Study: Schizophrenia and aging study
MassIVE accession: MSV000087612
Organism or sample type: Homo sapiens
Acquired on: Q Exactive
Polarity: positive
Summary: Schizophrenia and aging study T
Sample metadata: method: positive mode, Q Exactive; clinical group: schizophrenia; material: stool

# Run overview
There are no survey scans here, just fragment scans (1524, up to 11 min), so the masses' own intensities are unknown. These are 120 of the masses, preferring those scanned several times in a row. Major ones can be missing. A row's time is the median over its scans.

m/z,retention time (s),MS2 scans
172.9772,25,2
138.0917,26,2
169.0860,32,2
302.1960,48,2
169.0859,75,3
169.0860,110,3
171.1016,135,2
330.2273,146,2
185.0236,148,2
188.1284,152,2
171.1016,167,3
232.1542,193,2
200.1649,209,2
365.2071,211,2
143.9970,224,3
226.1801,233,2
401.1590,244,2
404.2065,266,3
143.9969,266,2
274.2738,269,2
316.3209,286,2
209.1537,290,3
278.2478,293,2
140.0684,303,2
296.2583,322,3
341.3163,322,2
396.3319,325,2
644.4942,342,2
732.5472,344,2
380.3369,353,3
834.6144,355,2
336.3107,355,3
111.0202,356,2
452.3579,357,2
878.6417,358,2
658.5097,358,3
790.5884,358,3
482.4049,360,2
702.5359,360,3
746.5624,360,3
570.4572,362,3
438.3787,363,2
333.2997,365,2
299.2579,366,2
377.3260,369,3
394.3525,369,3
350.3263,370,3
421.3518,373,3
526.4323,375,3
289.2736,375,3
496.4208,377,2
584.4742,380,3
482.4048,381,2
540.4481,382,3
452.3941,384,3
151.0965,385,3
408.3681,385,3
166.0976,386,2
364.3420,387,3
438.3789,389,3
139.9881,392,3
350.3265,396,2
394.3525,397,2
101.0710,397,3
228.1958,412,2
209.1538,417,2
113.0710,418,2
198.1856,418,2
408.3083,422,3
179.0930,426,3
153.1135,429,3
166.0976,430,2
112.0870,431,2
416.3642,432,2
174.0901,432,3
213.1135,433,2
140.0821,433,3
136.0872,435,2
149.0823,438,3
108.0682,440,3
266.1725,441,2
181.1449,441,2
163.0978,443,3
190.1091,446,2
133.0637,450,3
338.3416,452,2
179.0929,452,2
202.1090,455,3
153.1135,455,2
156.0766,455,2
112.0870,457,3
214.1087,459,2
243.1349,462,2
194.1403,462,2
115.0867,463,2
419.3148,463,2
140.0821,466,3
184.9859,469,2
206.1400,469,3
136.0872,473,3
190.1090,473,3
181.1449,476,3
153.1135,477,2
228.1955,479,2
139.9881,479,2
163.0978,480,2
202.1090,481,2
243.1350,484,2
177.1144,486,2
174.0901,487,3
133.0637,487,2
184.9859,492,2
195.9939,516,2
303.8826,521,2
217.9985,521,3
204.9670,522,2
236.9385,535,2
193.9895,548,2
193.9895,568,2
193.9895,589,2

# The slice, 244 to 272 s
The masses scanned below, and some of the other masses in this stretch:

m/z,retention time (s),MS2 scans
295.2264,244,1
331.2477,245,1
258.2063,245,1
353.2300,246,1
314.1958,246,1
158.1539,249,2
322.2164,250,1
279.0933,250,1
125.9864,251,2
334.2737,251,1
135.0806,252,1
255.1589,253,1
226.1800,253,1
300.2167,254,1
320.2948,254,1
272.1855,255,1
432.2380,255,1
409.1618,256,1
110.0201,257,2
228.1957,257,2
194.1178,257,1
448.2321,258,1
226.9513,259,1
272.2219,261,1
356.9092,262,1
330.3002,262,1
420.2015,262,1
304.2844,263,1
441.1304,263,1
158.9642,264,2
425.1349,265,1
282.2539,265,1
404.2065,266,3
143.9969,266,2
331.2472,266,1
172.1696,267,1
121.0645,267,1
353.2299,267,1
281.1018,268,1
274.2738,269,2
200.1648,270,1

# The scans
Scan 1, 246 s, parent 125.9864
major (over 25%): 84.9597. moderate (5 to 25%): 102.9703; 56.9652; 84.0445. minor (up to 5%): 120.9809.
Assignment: Probably not a sample metabolite as such: calcium adduct ion, CaC3H4NO2+.

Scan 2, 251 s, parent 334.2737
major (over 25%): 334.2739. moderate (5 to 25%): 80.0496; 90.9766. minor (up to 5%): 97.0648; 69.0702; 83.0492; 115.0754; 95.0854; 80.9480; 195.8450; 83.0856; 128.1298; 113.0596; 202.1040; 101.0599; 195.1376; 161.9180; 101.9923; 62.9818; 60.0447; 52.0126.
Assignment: Tentative composition C21H36NO2+.
Assigned peaks:
m/z 60.0447 C2H6NO+
m/z 69.0702 C5H9+
m/z 80.0496 C5H6N+
m/z 83.0492 C5H7O+
m/z 83.0856 C6H11+
m/z 95.0854 C7H11+
m/z 97.0648 C6H9O+
m/z 101.0599 C5H9O2+
m/z 113.0596 C6H9O2+
m/z 115.0754 C6H11O2+
m/z 195.1376 C12H19O2+
m/z 334.2739 C21H36NO2+ precursor

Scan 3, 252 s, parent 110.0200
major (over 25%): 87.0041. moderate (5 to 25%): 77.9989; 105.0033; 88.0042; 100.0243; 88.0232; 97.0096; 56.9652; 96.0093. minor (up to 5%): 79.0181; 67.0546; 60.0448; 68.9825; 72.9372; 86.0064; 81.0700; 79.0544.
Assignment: Likely inorganic or metal-containing ion.

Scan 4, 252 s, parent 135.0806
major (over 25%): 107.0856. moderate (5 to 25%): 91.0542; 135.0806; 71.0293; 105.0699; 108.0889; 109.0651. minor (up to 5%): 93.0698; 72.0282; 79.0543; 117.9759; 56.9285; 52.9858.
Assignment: C9H11O+; most likely C9H10O as [M+H]+. No structure assigned. Likely class: Benzene and substituted derivatives.
Assigned peaks:
m/z 91.0542 C7H7+ (loss of C2H4O)
m/z 93.0698 C7H9+ (loss of C2H2O)
m/z 105.0699 C8H9+ (loss of CH2O)
m/z 107.0856 C8H11+ (loss of CO)
m/z 109.0651 C7H9O+ (loss of C2H2)
m/z 135.0806 C9H11O+ precursor
Candidates for C9H10O [M+H]+, with the chance of each:
15% 3,4-Dimethylbenzaldehyde, Cc1ccc(C=O)cc1C
7% 2,4-Dimethylbenzaldehyde, Cc1ccc(C=O)c(C)c1
4% 3,5-Dimethylbenzaldehyde, Cc1cc(C)cc(C=O)c1
74% something else

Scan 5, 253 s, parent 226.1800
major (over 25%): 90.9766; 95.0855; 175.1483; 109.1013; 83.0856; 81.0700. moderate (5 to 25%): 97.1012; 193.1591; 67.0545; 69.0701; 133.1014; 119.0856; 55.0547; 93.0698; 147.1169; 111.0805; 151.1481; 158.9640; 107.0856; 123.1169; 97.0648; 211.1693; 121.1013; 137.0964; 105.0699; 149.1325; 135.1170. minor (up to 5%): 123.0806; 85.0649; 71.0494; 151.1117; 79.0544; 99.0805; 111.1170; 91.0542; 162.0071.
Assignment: Tentative composition C13H24NO2+.
Assigned peaks:
m/z 55.0547 C4H7+
m/z 67.0545 C5H7+
m/z 69.0701 C5H9+
m/z 81.0700 C6H9+
m/z 83.0856 C6H11+
m/z 85.0649 C5H9O+
m/z 93.0698 C7H9+
m/z 95.0855 C7H11+
m/z 97.0648 C6H9O+
m/z 97.1012 C7H13+
m/z 105.0699 C8H9+
m/z 107.0856 C8H11+
m/z 109.1013 C8H13+
m/z 111.0805 C7H11O+
m/z 119.0856 C9H11+
m/z 121.1013 C9H13+
m/z 123.0806 C8H11O+
m/z 123.1169 C9H15+
m/z 133.1014 C10H13+
m/z 135.1170 C10H15+ (loss of C3H9NO2)
m/z 137.0964 C9H13O+ (loss of C4H11NO)
m/z 147.1169 C11H15+
m/z 149.1325 C11H17+ (loss of C2H7NO2)
m/z 151.1481 C11H19+ (loss of C2H5NO2)

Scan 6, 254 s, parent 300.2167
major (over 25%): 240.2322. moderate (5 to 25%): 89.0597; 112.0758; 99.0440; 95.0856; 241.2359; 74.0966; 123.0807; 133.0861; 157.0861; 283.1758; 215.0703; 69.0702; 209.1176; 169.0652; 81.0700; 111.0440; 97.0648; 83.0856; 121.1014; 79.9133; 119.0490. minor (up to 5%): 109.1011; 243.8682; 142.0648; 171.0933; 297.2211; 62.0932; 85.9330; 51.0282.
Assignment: Tentative composition C16H30NO4+.
Assigned peaks:
m/z 69.0702 C5H9+
m/z 81.0700 C6H9+
m/z 83.0856 C6H11+
m/z 95.0856 C7H11+
m/z 97.0648 C6H9O+
m/z 99.0440 C5H7O2+
m/z 109.1011 C8H13+
m/z 111.0440 C6H7O2+
m/z 119.0490 C8H7O+
m/z 121.1014 C9H13+
m/z 123.0807 C8H11O+
m/z 157.0861 C8H13O3+

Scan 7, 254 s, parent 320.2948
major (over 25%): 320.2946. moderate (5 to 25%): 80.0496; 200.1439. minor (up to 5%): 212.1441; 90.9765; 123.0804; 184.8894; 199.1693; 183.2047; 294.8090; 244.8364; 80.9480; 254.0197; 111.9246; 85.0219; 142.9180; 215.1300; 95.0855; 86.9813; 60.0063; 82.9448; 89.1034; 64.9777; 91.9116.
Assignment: Tentative composition C21H38NO+.

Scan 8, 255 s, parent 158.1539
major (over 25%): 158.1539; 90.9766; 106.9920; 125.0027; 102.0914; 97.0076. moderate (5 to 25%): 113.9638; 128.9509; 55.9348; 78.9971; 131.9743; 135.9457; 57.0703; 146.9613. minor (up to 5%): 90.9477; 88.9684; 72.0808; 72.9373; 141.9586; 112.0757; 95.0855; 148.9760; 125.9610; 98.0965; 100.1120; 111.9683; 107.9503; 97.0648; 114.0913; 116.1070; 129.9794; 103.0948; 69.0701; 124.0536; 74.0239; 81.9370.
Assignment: Ion formula C9H20NO+; adduct and structure open. This scan alone may not settle the call. Much of the strong signal is not assigned to this ion.

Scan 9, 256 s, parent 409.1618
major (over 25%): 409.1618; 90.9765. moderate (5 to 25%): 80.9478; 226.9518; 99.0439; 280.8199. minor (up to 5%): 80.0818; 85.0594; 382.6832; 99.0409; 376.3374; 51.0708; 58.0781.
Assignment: Ion formula C22H26NaO6+; adduct and structure open. This scan alone may not settle the call.

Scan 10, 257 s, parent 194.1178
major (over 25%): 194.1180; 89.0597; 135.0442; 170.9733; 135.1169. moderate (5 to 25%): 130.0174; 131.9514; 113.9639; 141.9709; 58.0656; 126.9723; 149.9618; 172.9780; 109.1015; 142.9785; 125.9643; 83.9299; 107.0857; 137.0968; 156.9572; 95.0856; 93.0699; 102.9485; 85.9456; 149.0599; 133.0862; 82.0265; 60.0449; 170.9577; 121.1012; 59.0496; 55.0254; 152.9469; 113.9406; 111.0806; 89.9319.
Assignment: Ion formula C11H16NO2+; adduct and structure open. This scan alone may not settle the call.

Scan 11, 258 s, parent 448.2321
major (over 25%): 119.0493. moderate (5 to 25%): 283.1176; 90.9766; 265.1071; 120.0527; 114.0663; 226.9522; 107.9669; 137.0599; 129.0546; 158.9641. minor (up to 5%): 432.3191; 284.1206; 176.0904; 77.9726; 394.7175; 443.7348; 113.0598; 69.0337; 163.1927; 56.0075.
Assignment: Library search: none. No formula scored well. Small ions: 137.0599 C8H9O2+, 129.0546 C6H9O3+, 114.0663 C4H8N3O+.

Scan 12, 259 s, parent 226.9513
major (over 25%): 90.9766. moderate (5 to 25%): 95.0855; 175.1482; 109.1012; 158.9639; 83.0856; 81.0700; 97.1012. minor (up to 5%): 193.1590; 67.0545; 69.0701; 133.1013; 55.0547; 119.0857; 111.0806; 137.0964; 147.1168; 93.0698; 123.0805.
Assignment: Likely salt cluster ion.

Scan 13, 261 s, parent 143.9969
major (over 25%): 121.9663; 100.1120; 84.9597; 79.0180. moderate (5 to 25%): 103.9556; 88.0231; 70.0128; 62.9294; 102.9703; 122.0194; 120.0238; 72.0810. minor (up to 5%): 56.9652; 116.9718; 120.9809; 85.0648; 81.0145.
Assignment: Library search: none. No formula scored well. Small ions: 79.0180 C5H3O+.

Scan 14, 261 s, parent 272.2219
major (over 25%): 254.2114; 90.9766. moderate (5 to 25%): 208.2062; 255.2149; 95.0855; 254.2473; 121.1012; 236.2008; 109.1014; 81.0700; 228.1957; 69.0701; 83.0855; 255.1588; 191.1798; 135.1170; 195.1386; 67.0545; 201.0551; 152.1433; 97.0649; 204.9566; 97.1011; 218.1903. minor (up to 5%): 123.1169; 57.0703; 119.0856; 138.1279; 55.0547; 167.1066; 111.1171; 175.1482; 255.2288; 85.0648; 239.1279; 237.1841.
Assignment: C15H30NO3+; most likely C15H29NO3 as [M+H]+. No structure assigned.
Assigned peaks:
m/z 57.0703 C4H9+
m/z 67.0545 C5H7+
m/z 69.0701 C5H9+
m/z 81.0700 C6H9+
m/z 83.0855 C6H11+
m/z 95.0855 C7H11+
m/z 97.0649 C6H9O+
m/z 97.1011 C7H13+
m/z 109.1014 C8H13+
m/z 119.0856 C9H11+
m/z 121.1012 C9H13+
m/z 123.1169 C9H15+
m/z 135.1170 C10H15+
m/z 152.1433 C10H18N+
m/z 191.1798 C14H23+
m/z 195.1386 C12H19O2+
m/z 208.2062 C14H26N+ (loss of CH2O2 + H2O)
m/z 218.1903 C15H24N+ (loss of 3 H2O)
m/z 228.1957 C13H26NO2+ (loss of C2H4O)
m/z 236.2008 C15H26NO+ (loss of 2 H2O)
m/z 254.2114 C15H28NO2+ (loss of H2O)

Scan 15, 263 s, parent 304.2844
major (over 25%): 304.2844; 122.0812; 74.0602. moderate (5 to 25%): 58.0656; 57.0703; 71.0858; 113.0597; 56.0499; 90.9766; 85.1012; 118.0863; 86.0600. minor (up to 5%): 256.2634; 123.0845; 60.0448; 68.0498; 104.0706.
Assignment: C17H38NO3+; most likely C17H37NO3 as [M+H]+. No structure assigned.
Assigned peaks:
m/z 56.0499 C3H6N+
m/z 57.0703 C4H9+
m/z 58.0656 C3H8N+
m/z 60.0448 C2H6NO+
m/z 71.0858 C5H11+
m/z 74.0602 C3H8NO+
m/z 85.1012 C6H13+
m/z 86.0600 C4H8NO+
m/z 113.0597 C6H9O2+
m/z 118.0863 C5H12NO2+
m/z 122.0812 C4H12NO3+
m/z 256.2634 C16H34NO+ (loss of CH4O2)
m/z 304.2844 C17H38NO3+ precursor
Candidates for C17H37NO3 [M+H]+, with the chance of each:
49% N,N-bis(2-hydroxyethyl)tridecan-1-amine oxide, CCCCCCCCCCCCC[N+]([O-])(CCO)CCO
51% something else

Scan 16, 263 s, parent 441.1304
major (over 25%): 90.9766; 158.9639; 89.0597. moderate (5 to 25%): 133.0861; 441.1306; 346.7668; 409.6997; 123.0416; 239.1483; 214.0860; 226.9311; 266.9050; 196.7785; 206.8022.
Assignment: Ion formula C22H26KO7+; adduct and structure open. Another ion of the same compound would help confirm this. Much of the strong signal is not assigned to this ion.

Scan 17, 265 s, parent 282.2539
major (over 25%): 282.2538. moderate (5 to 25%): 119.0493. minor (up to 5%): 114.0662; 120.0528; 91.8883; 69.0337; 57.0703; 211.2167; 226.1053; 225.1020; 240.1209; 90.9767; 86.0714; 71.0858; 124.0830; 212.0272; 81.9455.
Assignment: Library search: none. Candidate ion formulas, none certain: C16H32N3O+, score 0.61. Assuming C16H32N3O+: peaks explained: 211.2167 C13H27N2+, 119.0493 C8H7O+, 114.0662 C4H8N3O+, 86.0714 C3H8N3+, 71.0858 C5H11+, 69.0337 C4H5O+, 57.0703 C4H9+.

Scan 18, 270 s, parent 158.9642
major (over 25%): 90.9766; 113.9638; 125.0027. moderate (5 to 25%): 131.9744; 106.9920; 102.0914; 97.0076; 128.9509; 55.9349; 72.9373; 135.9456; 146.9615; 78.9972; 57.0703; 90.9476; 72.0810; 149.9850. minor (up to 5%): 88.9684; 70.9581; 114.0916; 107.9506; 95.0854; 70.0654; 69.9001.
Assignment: Likely salt cluster ion. This scan alone may not settle the call.

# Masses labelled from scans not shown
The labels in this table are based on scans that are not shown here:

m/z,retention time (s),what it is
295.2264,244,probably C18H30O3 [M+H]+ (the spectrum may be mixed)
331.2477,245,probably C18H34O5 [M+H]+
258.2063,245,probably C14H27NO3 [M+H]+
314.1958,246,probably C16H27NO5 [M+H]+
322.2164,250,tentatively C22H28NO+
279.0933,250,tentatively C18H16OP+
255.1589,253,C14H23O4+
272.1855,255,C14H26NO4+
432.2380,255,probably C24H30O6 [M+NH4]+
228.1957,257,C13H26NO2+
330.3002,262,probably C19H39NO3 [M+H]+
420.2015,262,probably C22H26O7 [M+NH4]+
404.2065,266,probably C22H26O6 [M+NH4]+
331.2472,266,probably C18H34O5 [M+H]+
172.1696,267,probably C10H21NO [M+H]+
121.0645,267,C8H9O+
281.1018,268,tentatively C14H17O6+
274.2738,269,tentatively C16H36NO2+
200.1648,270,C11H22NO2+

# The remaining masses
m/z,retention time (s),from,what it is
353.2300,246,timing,probably [M+Na]+ of the molecule that gives 331.2477 (C18H34O5)
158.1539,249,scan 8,probably C9H20NO+ (the spectrum may be mixed)
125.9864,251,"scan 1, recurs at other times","probably a calcium adduct ion (perhaps background, or a peak's tail)"
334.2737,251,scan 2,tentatively C21H36NO2+
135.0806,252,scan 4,probably C9H10O [M+H]+
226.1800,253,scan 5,tentatively C13H24NO2+
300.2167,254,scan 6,tentatively C16H30NO4+
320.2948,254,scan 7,tentatively C21H38NO+
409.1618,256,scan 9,probably C22H26NaO6+
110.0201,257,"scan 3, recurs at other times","probably an inorganic or metal-containing ion (perhaps background, or a peak's tail)"
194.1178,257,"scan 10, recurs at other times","probably C11H16NO2+ (perhaps background, or a peak's tail)"
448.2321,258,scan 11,unlabelled
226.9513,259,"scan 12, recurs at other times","probably a salt cluster ion (perhaps background, or a peak's tail)"
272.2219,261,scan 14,probably C15H29NO3 [M+H]+
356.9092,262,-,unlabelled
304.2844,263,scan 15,probably C17H37NO3 [M+H]+
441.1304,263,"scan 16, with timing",probably [M+K]+ of the molecule that gives 420.2015 (C22H26O7)
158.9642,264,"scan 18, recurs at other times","probably a salt cluster ion (perhaps background, or a peak's tail)"
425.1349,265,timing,probably [M+K]+ of the molecule that gives 404.2065 (C22H26O6)
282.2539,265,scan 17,unlabelled
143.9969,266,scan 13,unlabelled
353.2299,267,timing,probably [M+Na]+ of the molecule that gives 331.2472 (C18H34O5)

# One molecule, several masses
- At 245 s, 2 masses probably come from one molecule, C18H34O5: 331.2477 [M+H]+ and 353.2300 [M+Na]+.
- At 262 s, 2 masses probably come from one molecule, C22H26O7: 420.2015 [M+NH4]+ and 441.1304 [M+K]+.
- At 266 s, 2 masses probably come from one molecule, C22H26O6: 404.2065 [M+NH4]+ and 425.1349 [M+K]+.
- At 266 s, 2 masses probably come from one molecule, C18H34O5: 331.2472 [M+H]+ and 353.2299 [M+Na]+.